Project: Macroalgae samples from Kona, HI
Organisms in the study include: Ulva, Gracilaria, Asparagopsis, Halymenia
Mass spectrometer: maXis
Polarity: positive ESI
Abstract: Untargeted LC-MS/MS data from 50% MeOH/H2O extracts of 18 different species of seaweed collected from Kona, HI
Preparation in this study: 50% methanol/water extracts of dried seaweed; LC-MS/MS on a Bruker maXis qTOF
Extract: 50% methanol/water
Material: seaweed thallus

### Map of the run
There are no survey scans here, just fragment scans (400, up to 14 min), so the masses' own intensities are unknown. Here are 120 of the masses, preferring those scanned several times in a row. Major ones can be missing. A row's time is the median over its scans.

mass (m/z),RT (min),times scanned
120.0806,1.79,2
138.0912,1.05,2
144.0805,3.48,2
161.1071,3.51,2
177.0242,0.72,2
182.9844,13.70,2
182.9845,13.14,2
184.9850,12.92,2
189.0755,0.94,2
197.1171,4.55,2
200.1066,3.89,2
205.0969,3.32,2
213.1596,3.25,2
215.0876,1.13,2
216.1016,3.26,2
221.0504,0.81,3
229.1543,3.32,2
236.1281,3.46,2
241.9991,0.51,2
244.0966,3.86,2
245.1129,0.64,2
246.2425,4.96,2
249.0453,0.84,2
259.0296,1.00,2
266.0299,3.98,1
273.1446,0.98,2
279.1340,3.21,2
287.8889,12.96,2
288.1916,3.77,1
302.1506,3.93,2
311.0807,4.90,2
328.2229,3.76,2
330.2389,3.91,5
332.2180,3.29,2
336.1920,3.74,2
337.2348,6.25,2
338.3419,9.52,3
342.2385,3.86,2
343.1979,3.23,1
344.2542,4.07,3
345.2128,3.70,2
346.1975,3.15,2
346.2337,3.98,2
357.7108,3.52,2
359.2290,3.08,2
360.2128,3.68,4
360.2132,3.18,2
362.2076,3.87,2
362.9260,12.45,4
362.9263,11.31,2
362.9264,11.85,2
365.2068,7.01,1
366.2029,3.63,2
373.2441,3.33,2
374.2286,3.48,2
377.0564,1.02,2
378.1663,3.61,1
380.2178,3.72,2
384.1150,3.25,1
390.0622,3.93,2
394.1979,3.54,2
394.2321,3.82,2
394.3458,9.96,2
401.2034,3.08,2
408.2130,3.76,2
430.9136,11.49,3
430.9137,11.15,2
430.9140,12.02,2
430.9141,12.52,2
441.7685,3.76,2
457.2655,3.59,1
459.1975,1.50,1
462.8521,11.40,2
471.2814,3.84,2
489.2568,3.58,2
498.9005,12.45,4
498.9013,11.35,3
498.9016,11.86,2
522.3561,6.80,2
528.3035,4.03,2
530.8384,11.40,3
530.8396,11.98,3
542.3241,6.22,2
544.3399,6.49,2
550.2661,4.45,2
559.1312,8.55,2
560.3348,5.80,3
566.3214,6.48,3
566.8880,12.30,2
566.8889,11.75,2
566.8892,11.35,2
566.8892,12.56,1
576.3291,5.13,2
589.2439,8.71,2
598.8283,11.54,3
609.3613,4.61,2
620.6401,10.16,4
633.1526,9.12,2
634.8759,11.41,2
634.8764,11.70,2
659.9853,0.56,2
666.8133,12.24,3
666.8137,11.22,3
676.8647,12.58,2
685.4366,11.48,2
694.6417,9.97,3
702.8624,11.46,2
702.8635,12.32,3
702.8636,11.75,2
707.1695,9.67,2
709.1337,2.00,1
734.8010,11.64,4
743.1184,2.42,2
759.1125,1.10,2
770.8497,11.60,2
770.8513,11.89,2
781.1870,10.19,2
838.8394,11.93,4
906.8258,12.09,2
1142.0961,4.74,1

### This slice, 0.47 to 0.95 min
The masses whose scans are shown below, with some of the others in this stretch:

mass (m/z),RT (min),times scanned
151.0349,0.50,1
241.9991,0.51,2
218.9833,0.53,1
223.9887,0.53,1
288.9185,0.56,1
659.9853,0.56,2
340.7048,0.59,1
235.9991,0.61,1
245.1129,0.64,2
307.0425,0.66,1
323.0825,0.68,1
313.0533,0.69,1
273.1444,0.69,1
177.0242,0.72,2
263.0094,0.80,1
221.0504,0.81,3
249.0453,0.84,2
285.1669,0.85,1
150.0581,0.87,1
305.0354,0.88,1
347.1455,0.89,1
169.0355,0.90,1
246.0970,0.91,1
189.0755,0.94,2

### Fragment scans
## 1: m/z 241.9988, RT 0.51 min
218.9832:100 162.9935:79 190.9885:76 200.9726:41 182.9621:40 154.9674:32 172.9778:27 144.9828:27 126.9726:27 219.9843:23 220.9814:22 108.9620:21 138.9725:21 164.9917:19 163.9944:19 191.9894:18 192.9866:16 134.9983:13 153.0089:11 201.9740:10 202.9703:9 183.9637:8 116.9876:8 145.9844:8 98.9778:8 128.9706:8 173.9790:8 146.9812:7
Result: Likely inorganic or metal-containing ion.

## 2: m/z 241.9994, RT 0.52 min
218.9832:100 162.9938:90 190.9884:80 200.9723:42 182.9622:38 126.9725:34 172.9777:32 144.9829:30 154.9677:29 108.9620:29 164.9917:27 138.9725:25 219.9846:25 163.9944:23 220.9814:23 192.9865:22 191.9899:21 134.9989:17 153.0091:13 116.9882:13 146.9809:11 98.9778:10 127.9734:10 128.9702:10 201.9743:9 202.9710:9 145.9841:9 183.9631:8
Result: Likely inorganic or metal-containing ion.

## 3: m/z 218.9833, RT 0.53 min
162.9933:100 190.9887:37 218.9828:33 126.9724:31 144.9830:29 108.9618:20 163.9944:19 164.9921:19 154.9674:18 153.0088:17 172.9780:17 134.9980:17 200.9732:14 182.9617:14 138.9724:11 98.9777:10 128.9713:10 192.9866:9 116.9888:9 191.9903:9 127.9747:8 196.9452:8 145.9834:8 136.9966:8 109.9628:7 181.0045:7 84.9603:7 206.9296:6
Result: Likely inorganic or metal-containing ion.

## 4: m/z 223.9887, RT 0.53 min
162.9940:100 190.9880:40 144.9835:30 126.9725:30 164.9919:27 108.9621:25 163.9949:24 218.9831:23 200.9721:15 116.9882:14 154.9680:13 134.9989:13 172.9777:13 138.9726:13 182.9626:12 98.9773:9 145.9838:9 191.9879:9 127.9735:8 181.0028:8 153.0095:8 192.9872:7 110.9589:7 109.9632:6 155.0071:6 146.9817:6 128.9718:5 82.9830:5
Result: Likely inorganic or metal-containing ion.

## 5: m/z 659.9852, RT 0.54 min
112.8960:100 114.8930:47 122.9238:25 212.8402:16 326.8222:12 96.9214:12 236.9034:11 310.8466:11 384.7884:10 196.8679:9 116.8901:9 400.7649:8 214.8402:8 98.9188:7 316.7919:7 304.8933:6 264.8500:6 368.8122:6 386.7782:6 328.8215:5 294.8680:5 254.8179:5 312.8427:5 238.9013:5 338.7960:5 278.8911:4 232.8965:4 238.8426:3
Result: Likely inorganic or metal-containing ion.

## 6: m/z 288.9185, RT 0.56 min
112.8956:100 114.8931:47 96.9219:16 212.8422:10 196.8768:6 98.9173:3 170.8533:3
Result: Likely inorganic or metal-containing ion.

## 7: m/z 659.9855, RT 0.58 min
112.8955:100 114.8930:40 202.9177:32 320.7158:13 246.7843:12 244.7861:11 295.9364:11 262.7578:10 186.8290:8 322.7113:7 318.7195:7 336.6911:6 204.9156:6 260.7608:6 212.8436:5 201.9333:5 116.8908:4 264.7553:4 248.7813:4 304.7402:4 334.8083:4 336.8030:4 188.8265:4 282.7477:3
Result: Likely inorganic or metal-containing ion.

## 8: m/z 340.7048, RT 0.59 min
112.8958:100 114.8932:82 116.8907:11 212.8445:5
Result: Likely inorganic or metal-containing ion.

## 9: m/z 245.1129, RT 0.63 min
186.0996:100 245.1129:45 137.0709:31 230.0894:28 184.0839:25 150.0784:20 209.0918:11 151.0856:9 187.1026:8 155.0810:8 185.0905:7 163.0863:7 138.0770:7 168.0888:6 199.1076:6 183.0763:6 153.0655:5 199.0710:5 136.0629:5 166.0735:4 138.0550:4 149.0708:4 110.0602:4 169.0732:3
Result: Likely Palythine, COC1=C(NCC(=O)O)CC(O)(CO)CC1=N (C10H16N2O5, [M+H]+). Likely class: Carboxylic acids and derivatives.
Structure candidates for C10H16N2O5 [M+H]+, most likely first:
  Palythine, COC1=C(NCC(=O)O)CC(O)(CO)CC1=N: 81%
  not listed: 19%
Peak formulas, by exact mass:
  245.1129 C10H17N2O5+ (precursor)
  230.0894 C9H14N2O5+•
  209.0918 C10H13N2O3+ (loss of 2 H2O)
  199.1076 C9H15N2O3+ (loss of CH2O2)
  199.0710 C8H11N2O4+ (loss of C2H6O)
  184.0839 C8H12N2O3+•
  183.0763 C8H11N2O3+ (loss of C2H6O2)
  163.0863 C9H11N2O+
  155.0810 C7H11N2O2+ (loss of C3H6O3)
  153.0655 C7H9N2O2+ (loss of C3H8O3)
  151.0856 C8H11N2O+ (loss of C2H6O4)
  150.0784 C8H10N2O+•
  149.0708 C8H9N2O+
  138.0550 C7H8NO2+
  137.0709 C7H9N2O+

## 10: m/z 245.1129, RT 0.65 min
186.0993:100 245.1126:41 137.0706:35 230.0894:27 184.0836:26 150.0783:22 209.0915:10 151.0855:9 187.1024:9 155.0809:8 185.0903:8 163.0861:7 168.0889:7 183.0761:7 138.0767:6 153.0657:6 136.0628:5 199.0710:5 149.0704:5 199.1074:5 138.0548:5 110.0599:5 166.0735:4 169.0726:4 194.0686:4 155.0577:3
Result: Likely Palythine, COC1=C(NCC(=O)O)CC(O)(CO)CC1=N (C10H16N2O5, [M+H]+). Likely class: Carboxylic acids and derivatives.
Structure candidates for C10H16N2O5 [M+H]+, most likely first:
  Palythine, COC1=C(NCC(=O)O)CC(O)(CO)CC1=N: 81%
  not listed: 19%
Peak formulas, by exact mass:
  245.1126 C10H17N2O5+ (precursor)
  230.0894 C9H14N2O5+•
  209.0915 C10H13N2O3+ (loss of 2 H2O)
  199.1074 C9H15N2O3+ (loss of CH2O2)
  199.0710 C8H11N2O4+ (loss of C2H6O)
  184.0836 C8H12N2O3+•
  183.0761 C8H11N2O3+ (loss of C2H6O2)
  163.0861 C9H11N2O+
  155.0809 C7H11N2O2+ (loss of C3H6O3)
  153.0657 C7H9N2O2+ (loss of C3H8O3)
  150.0783 C8H10N2O+•
  149.0704 C8H9N2O+
  138.0548 C7H8NO2+
  137.0706 C7H9N2O+
  110.0599 C6H8NO+

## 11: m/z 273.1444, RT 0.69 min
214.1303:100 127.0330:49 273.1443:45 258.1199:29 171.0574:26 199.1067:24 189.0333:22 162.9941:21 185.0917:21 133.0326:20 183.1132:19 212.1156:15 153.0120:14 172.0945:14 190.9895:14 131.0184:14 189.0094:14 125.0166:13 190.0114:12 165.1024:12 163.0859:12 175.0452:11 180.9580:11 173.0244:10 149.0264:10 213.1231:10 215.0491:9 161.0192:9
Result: Ion C12H21N2O5+, likely [M+H]+ of C12H20N2O5; structure open.

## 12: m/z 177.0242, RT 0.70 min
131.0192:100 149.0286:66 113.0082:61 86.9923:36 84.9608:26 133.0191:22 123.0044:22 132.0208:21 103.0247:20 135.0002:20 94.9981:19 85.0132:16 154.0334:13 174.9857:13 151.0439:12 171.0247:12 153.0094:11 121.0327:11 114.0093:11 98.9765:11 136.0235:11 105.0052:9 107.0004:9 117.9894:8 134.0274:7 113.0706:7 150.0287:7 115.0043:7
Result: Mass differences fit CO to 149.0286, CH2O2 to 131.0192, CH2O2 + H2O to 113.0082, C2H2O3 to 103.0247. No confident formula. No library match.

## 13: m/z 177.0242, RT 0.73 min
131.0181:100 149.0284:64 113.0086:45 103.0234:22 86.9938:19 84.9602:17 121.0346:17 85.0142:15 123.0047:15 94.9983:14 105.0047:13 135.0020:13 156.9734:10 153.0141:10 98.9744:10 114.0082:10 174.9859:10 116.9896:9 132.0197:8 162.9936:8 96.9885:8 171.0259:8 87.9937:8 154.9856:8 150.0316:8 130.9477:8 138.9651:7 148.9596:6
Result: Mass differences fit CO to 149.0284, CH2O2 to 131.0181, CH2O2 + H2O to 113.0086, C2H2O3 to 103.0234. No confident formula. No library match.

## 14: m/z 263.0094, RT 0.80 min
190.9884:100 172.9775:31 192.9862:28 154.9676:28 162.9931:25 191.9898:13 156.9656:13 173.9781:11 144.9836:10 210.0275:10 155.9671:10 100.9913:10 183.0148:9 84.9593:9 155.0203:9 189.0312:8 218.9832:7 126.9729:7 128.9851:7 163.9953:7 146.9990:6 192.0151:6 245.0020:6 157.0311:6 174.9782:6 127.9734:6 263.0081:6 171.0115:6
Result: Likely inorganic or metal-containing ion.

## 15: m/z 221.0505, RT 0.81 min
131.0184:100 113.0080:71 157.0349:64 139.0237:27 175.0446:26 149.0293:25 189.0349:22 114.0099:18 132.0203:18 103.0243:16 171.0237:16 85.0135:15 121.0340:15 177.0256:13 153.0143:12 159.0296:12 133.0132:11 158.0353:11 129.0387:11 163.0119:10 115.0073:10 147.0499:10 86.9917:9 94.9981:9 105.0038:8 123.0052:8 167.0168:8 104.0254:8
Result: Mass differences fit CH2O2 to 175.0446, CH2O2 + H2O to 157.0349. No confident formula. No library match.

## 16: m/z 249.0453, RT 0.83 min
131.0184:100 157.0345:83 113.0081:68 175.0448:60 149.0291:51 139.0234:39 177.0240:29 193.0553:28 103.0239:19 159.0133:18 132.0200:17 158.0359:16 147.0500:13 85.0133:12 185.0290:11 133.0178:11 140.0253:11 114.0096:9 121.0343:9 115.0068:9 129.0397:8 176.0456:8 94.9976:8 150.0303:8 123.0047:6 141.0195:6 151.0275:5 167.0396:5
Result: Mass differences fit CH2O2 + H2O to 185.0290, C2H2O3 to 175.0448. No confident formula. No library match.

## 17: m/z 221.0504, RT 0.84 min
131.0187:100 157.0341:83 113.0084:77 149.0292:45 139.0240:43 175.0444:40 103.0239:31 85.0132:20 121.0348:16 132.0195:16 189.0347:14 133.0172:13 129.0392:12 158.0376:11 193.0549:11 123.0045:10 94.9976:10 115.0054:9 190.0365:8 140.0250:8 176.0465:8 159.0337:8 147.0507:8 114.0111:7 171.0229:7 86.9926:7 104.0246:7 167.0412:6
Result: Mass differences fit CO to 193.0549, CH2O2 to 175.0444, CH2O2 + H2O to 157.0341. No confident formula. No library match.

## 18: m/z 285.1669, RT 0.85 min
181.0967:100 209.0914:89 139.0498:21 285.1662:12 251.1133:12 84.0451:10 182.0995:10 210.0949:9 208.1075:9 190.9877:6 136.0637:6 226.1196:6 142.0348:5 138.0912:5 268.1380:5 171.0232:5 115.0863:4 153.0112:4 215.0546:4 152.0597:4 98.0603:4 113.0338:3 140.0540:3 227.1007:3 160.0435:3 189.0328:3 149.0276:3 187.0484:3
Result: Ion formula probably C11H21N6O3+.
Structure candidates for C11H20N6O3 [M+H]+, most likely first:
  N=C(N)NCCCC1NC(=O)C(CCC(N)=O)NC1=O (in silico): 17%
  not listed: 83%
Peak formulas, by exact mass:
  285.1662 C11H21N6O3+ (precursor)
  208.1075 C10H14N3O2+ (loss of CH7N3O)
  181.0967 C9H13N2O2+
  139.0498 C6H7N2O2+
  138.0912 C8H12NO+
  115.0863 C5H11N2O+
  84.0451 C4H6NO+

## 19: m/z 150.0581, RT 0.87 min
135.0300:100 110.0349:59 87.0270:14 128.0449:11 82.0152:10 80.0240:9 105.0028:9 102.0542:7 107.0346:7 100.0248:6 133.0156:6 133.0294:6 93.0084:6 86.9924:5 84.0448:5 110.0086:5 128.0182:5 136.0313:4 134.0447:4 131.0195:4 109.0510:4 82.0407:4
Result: Composition C5H12NO2S+; not identified further. Some main peaks are unassigned, so the spectrum may be mixed.

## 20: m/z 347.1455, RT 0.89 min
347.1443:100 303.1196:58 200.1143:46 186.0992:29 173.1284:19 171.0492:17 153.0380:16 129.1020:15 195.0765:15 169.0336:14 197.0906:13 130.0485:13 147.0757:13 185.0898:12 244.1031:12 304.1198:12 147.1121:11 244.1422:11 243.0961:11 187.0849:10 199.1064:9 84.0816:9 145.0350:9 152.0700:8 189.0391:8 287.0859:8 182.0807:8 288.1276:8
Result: [M+H]+ of C14H22N2O8; best candidate, uncertain: Porphyra-334, COC1=C(NC(C(=O)O)C(C)O)CC(O)(CO)CC1=NCC(=O)O. Likely class: Carboxylic acids and derivatives.
Structure candidates for C14H22N2O8 [M+H]+, most likely first:
  Porphyra-334, COC1=C(NC(C(=O)O)C(C)O)CC(O)(CO)CC1=NCC(=O)O: 63%
  Mytilin B, COC1=C(NCC(=O)O)CC(O)(CO)CC1=NC(C(=O)O)C(C)O: 5%
  not listed: 32%
Peak formulas, by exact mass:
  347.1443 C14H23N2O8+ (precursor)
  303.1196 C12H19N2O7+ (loss of C2H4O)
  244.1031 C7H18NO8+
  195.0765 C9H11N2O3+
  189.0391 C7H9O6+
  182.0807 C9H12NO3+
  173.1284 C8H17N2O2+
  171.0492 C4H11O7+
  169.0336 C4H9O7+
  152.0700 C8H10NO2+
  147.1121 C6H15N2O2+
  147.0757 C5H11N2O3+
  129.1020 C6H13N2O+
  84.0816 C5H10N+

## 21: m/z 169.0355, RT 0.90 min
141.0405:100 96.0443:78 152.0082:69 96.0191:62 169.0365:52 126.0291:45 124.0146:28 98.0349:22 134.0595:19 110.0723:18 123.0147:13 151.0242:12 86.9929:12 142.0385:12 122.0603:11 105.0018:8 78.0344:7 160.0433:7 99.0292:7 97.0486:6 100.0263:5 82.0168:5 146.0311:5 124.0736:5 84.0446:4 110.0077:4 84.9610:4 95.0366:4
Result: [M+H]+ of C5H4N4O3; best candidate, uncertain: Uric acid, O=c1[nH]c(=O)c2[nH]c(O)nc2[nH]1. Likely class: Imidazopyrimidines.
Structure candidates for C5H4N4O3 [M+H]+, most likely first:
  Uric acid, O=c1[nH]c(=O)c2[nH]c(O)nc2[nH]1: 56%
  not listed: 44%
Peak formulas, by exact mass:
  169.0365 C5H5N4O3+ (precursor)
  151.0242 C5H3N4O2+ (loss of H2O)
  141.0405 C4H5N4O2+ (loss of CO)
  126.0291 C4H4N3O2+ (loss of HNCO)
  124.0146 C4H2N3O2+ (loss of CH3NO)
  98.0349 C3H4N3O+ (loss of C2HNO2)
  96.0191 C3H2N3O+ (loss of C2H3NO2)

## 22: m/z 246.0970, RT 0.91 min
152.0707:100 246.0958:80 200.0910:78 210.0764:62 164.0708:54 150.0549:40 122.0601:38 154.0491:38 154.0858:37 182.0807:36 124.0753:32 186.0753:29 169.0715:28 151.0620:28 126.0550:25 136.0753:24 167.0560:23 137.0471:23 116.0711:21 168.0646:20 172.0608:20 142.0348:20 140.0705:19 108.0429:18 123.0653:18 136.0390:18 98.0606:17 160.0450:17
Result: [M+H]+ of C10H15NO6; best candidate, uncertain: Mycosporine glycine, COC1=C(NCC(=O)O)CC(O)(CO)CC1=O. Likely class: Carboxylic acids and derivatives.
Structure candidates for C10H15NO6 [M+H]+, most likely first:
  Mycosporine glycine, COC1=C(NCC(=O)O)CC(O)(CO)CC1=O: 55%
  not listed: 45%
Peak formulas, by exact mass:
  246.0958 C10H16NO6+ (precursor)
  210.0764 C10H12NO4+ (loss of 2 H2O)
  200.0910 C9H14NO4+ (loss of CH2O2)
  186.0753 C8H12NO4+ (loss of C2H4O2)
  182.0807 C9H12NO3+ (loss of CH2O2 + H2O)
  172.0608 C7H10NO4+ (loss of C3H6O2)
  169.0715 C5H13O6+ (loss of C5H3N)
  168.0646 C8H10NO3+ (loss of C2H6O3)
  164.0708 C9H10NO2+
  154.0858 C8H12NO2+ (loss of C2H4O4)
  154.0491 C7H8NO3+ (loss of C3H8O3)
  152.0707 C8H10NO2+ (loss of C2H6O4)
  151.0620 C8H9NO2+•
  150.0549 C8H8NO2+
  142.0348 C2H8NO6+
  140.0705 C7H10NO2+
  137.0471 C7H7NO2+•
  136.0753 C8H10NO+
  136.0390 C7H6NO2+
  126.0550 C6H8NO2+
  124.0753 C7H10NO+
  122.0601 C7H8NO+
  116.0711 C5H10NO2+
  98.0606 C5H8NO+

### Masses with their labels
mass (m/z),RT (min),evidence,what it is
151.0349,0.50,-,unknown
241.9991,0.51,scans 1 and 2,probably an inorganic or metal-containing ion
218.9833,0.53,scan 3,probably an inorganic or metal-containing ion
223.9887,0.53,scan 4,probably an inorganic or metal-containing ion
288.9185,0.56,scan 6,probably an inorganic or metal-containing ion
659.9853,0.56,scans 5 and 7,probably an inorganic or metal-containing ion
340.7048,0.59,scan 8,probably an inorganic or metal-containing ion
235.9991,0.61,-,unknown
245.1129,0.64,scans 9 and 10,"likely Palythine, C10H16N2O5 [M+H]+"
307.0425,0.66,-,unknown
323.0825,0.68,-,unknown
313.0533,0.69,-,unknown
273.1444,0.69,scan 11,probably C12H20N2O5 [M+H]+
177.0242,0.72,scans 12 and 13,unknown
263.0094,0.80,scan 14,probably an inorganic or metal-containing ion
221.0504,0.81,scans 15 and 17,unknown
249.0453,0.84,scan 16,unknown
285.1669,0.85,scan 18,tentatively C11H21N6O3+
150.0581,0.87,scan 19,probably C5H12NO2S+ (the spectrum may be mixed)
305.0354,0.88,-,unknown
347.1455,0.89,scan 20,"tentatively Porphyra-334, C14H22N2O8 [M+H]+"
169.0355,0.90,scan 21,"tentatively Uric acid, C5H4N4O3 [M+H]+"
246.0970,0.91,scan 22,"tentatively Mycosporine glycine, C10H15NO6 [M+H]+"
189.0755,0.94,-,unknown